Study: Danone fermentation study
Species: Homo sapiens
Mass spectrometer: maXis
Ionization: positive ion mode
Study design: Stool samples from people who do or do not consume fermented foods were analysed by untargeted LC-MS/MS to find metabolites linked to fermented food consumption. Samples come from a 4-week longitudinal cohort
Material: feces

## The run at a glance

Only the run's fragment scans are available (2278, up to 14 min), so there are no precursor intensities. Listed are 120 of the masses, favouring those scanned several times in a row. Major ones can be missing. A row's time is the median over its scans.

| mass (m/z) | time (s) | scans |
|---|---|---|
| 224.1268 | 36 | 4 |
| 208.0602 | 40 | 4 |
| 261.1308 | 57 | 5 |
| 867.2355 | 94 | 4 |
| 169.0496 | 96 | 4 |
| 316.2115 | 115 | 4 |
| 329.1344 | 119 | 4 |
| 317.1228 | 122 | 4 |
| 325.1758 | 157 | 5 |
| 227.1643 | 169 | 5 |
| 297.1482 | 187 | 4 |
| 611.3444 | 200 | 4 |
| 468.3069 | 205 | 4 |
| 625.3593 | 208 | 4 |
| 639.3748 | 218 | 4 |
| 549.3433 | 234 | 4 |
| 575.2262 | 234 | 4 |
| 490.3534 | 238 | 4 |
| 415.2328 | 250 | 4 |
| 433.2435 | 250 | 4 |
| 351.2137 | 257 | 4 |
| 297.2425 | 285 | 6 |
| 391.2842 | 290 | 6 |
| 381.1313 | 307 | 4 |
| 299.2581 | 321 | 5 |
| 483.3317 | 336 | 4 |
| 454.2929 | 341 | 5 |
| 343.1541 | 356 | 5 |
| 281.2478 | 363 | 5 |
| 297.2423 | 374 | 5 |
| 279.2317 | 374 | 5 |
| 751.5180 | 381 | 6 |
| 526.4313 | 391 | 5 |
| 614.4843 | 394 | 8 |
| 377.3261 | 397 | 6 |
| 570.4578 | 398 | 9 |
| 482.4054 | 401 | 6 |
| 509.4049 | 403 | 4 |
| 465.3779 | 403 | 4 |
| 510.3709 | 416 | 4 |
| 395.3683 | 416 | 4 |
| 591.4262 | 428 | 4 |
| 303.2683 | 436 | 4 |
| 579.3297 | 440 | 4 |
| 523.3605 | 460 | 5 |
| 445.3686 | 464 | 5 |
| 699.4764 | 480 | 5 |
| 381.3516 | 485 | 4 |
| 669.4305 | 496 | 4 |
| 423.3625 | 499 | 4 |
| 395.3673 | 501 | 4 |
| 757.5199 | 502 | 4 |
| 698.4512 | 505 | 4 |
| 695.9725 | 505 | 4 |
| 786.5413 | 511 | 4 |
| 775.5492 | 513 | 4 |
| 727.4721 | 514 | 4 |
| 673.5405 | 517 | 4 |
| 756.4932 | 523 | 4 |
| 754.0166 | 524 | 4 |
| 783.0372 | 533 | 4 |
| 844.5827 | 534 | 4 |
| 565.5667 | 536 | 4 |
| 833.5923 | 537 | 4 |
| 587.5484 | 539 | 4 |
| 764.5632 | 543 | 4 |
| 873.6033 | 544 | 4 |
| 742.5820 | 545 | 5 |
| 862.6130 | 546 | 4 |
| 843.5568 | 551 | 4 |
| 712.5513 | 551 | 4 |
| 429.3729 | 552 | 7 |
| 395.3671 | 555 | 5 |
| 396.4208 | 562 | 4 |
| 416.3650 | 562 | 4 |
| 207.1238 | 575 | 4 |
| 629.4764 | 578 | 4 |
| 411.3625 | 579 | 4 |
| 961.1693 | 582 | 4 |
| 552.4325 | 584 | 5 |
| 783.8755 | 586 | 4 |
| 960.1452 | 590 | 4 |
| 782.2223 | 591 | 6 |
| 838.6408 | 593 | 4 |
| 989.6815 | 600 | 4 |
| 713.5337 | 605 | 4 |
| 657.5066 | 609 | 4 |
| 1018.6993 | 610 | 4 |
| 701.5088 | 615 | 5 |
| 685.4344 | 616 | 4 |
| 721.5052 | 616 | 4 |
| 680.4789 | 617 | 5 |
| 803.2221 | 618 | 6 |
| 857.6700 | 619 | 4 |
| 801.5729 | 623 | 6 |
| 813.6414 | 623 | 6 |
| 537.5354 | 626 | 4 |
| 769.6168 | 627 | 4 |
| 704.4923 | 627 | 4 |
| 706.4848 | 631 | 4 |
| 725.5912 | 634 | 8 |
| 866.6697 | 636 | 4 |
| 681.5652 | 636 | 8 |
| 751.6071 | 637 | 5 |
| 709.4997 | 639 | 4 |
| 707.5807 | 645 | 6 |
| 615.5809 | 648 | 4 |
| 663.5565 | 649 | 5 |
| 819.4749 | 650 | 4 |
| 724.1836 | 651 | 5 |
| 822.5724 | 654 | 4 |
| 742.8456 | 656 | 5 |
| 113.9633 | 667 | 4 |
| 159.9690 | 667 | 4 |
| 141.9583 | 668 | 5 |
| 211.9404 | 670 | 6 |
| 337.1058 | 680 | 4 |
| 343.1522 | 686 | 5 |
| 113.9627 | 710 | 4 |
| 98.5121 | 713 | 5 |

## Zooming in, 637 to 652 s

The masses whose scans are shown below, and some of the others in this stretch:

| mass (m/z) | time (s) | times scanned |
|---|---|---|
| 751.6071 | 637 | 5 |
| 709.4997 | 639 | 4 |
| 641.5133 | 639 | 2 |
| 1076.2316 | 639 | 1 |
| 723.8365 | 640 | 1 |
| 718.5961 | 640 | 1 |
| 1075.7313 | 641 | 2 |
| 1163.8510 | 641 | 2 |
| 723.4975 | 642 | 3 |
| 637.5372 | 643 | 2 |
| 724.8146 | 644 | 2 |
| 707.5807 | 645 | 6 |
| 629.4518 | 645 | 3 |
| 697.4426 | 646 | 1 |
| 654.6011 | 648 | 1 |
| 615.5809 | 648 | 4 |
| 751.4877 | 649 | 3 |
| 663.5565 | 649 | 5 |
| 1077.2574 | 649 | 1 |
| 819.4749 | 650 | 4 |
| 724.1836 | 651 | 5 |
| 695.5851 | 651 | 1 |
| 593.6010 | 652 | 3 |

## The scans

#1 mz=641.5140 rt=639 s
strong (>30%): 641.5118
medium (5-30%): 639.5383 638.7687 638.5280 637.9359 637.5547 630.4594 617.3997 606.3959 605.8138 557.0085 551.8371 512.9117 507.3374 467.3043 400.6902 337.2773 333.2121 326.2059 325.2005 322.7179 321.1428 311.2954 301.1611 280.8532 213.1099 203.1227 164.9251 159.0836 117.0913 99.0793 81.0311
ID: Ion formula probably C41H69O5+. This scan alone may not settle the call.

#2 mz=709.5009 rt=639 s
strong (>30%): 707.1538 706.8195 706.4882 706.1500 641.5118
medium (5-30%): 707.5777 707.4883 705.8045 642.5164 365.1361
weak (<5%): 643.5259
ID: Ion formula probably C42H70NaO7+. Another ion of the same compound would help confirm this. Much of the strong signal is not assigned to this ion.

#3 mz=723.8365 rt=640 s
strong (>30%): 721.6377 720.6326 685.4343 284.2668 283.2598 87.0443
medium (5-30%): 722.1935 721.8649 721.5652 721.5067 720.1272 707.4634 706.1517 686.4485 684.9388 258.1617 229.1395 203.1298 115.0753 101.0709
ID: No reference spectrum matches. No confident formula. Small ions: 115.0753 C6H11O2+, 101.0709 C4H9N2O+, 87.0443 C4H7O2+.

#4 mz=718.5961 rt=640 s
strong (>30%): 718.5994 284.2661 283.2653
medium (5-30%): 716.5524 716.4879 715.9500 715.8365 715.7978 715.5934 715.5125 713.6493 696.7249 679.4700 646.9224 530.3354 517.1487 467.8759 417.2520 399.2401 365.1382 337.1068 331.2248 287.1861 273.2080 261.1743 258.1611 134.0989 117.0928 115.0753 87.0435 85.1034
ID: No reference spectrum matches. No confident formula. Small ions: 115.0753 C6H11O2+, 87.0435 C4H7O2+.

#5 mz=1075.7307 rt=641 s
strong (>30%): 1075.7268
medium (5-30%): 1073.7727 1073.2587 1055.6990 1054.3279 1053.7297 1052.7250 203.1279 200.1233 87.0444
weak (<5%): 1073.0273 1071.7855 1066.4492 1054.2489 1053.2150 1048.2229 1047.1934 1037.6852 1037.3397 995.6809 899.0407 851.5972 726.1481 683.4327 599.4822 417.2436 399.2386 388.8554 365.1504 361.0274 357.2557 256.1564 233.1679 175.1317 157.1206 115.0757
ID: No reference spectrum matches. No confident formula. Small ions: 115.0757 C6H11O2+, 87.0444 C4H7O2+.

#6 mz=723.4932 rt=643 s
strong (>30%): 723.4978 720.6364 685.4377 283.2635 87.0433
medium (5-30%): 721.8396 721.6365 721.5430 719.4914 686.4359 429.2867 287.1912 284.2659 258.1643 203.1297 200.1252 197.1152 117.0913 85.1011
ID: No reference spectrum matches. No confident formula. Small ions: 117.0913 C6H13O2+, 87.0433 C4H7O2+, 85.1011 C6H13+.

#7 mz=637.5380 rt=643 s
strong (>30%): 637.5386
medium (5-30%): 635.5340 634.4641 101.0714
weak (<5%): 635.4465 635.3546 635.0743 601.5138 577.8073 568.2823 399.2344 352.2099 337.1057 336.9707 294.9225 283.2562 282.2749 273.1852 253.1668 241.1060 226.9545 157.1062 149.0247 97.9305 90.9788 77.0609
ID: Reads as inorganic or metal-containing ion. This scan alone may not settle the call.

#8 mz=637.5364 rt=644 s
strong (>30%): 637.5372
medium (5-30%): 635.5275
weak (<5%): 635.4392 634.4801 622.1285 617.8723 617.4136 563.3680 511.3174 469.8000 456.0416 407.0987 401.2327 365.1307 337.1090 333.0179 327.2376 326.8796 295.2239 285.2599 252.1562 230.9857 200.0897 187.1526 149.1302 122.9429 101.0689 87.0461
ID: Reads as inorganic or metal-containing ion. This scan alone may not settle the call.

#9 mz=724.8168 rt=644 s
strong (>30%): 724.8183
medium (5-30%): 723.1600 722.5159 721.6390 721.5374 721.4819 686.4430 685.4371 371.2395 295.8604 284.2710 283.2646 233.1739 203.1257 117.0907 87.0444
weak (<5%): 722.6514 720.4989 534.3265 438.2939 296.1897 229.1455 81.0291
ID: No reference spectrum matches. No confident formula. Small ions: 117.0907 C6H13O2+, 87.0444 C4H7O2+.

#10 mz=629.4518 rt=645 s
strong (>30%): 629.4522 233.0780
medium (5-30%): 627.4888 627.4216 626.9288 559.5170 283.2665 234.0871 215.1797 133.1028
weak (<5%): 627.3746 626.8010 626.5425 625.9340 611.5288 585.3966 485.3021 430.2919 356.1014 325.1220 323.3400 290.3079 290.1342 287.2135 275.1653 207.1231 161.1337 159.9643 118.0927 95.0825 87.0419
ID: Ion formula probably C37H61N2O6+. This scan alone may not settle the call.

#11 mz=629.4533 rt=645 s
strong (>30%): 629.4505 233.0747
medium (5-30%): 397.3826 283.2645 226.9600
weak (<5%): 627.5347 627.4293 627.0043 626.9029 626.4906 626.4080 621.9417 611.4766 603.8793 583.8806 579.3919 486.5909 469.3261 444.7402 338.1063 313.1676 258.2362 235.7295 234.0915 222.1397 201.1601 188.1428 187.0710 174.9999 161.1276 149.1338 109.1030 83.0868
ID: Ion formula probably C37H61N2O6+. This scan alone may not settle the call.

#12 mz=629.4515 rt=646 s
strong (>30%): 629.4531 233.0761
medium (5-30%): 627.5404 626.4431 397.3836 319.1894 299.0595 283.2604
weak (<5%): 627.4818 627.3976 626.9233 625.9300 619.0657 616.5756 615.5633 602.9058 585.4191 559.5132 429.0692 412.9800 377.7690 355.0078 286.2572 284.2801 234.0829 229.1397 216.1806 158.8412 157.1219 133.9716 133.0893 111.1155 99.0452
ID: Ion formula probably C37H61N2O6+. This scan alone may not settle the call.

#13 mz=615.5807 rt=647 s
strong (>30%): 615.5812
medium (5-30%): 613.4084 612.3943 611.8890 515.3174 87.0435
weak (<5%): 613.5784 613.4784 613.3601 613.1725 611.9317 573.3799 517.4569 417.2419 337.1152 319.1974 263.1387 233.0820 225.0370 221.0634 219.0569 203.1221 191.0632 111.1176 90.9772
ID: Ion formula probably C38H76N2NaO2+. Another ion of the same compound would help confirm this.

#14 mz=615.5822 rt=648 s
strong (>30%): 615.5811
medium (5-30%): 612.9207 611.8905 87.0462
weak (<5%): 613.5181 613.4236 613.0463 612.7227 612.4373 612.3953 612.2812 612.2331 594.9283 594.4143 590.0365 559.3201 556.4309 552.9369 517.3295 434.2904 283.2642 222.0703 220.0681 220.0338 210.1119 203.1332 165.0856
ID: Ion formula probably C38H76N2NaO2+. Another ion of the same compound would help confirm this.

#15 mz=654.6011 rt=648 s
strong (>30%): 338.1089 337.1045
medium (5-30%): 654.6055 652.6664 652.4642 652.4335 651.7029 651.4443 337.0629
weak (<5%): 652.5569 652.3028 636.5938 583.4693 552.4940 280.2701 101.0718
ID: Ion formula probably C40H80NO5+.

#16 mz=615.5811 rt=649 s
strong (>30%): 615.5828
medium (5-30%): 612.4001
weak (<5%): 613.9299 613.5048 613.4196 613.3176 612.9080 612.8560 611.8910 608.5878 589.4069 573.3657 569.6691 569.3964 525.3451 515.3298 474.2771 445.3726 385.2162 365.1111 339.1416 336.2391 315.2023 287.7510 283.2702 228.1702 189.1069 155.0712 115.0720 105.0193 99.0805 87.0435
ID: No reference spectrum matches. No confident formula. Small ions: 99.0805 C6H11O+, 87.0435 C4H7O2+.

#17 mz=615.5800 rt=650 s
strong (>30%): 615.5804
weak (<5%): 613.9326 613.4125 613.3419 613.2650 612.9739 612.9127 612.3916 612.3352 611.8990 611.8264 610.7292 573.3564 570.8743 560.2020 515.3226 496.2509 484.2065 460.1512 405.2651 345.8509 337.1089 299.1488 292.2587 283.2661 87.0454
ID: Ion formula probably C38H76N2NaO2+. Another ion of the same compound would help confirm this.

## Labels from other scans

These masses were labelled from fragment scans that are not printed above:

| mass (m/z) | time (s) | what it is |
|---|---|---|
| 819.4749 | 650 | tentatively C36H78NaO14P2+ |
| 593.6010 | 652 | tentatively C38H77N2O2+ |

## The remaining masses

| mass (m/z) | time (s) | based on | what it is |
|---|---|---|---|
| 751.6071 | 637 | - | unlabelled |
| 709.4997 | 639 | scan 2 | tentatively C42H70NaO7+ (the spectrum may be mixed) |
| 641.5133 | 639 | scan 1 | tentatively C41H69O5+ |
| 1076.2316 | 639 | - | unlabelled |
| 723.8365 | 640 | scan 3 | unlabelled |
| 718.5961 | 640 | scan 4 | unlabelled |
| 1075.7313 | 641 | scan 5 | unlabelled |
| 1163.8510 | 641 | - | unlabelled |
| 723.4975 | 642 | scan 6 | unlabelled |
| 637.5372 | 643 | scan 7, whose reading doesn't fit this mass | unlabelled |
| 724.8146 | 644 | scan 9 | unlabelled |
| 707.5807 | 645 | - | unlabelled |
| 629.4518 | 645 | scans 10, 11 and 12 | tentatively C37H61N2O6+ |
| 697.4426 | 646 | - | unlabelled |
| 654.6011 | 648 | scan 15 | tentatively C40H80NO5+ |
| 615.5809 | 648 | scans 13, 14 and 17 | tentatively C38H76N2NaO2+ |
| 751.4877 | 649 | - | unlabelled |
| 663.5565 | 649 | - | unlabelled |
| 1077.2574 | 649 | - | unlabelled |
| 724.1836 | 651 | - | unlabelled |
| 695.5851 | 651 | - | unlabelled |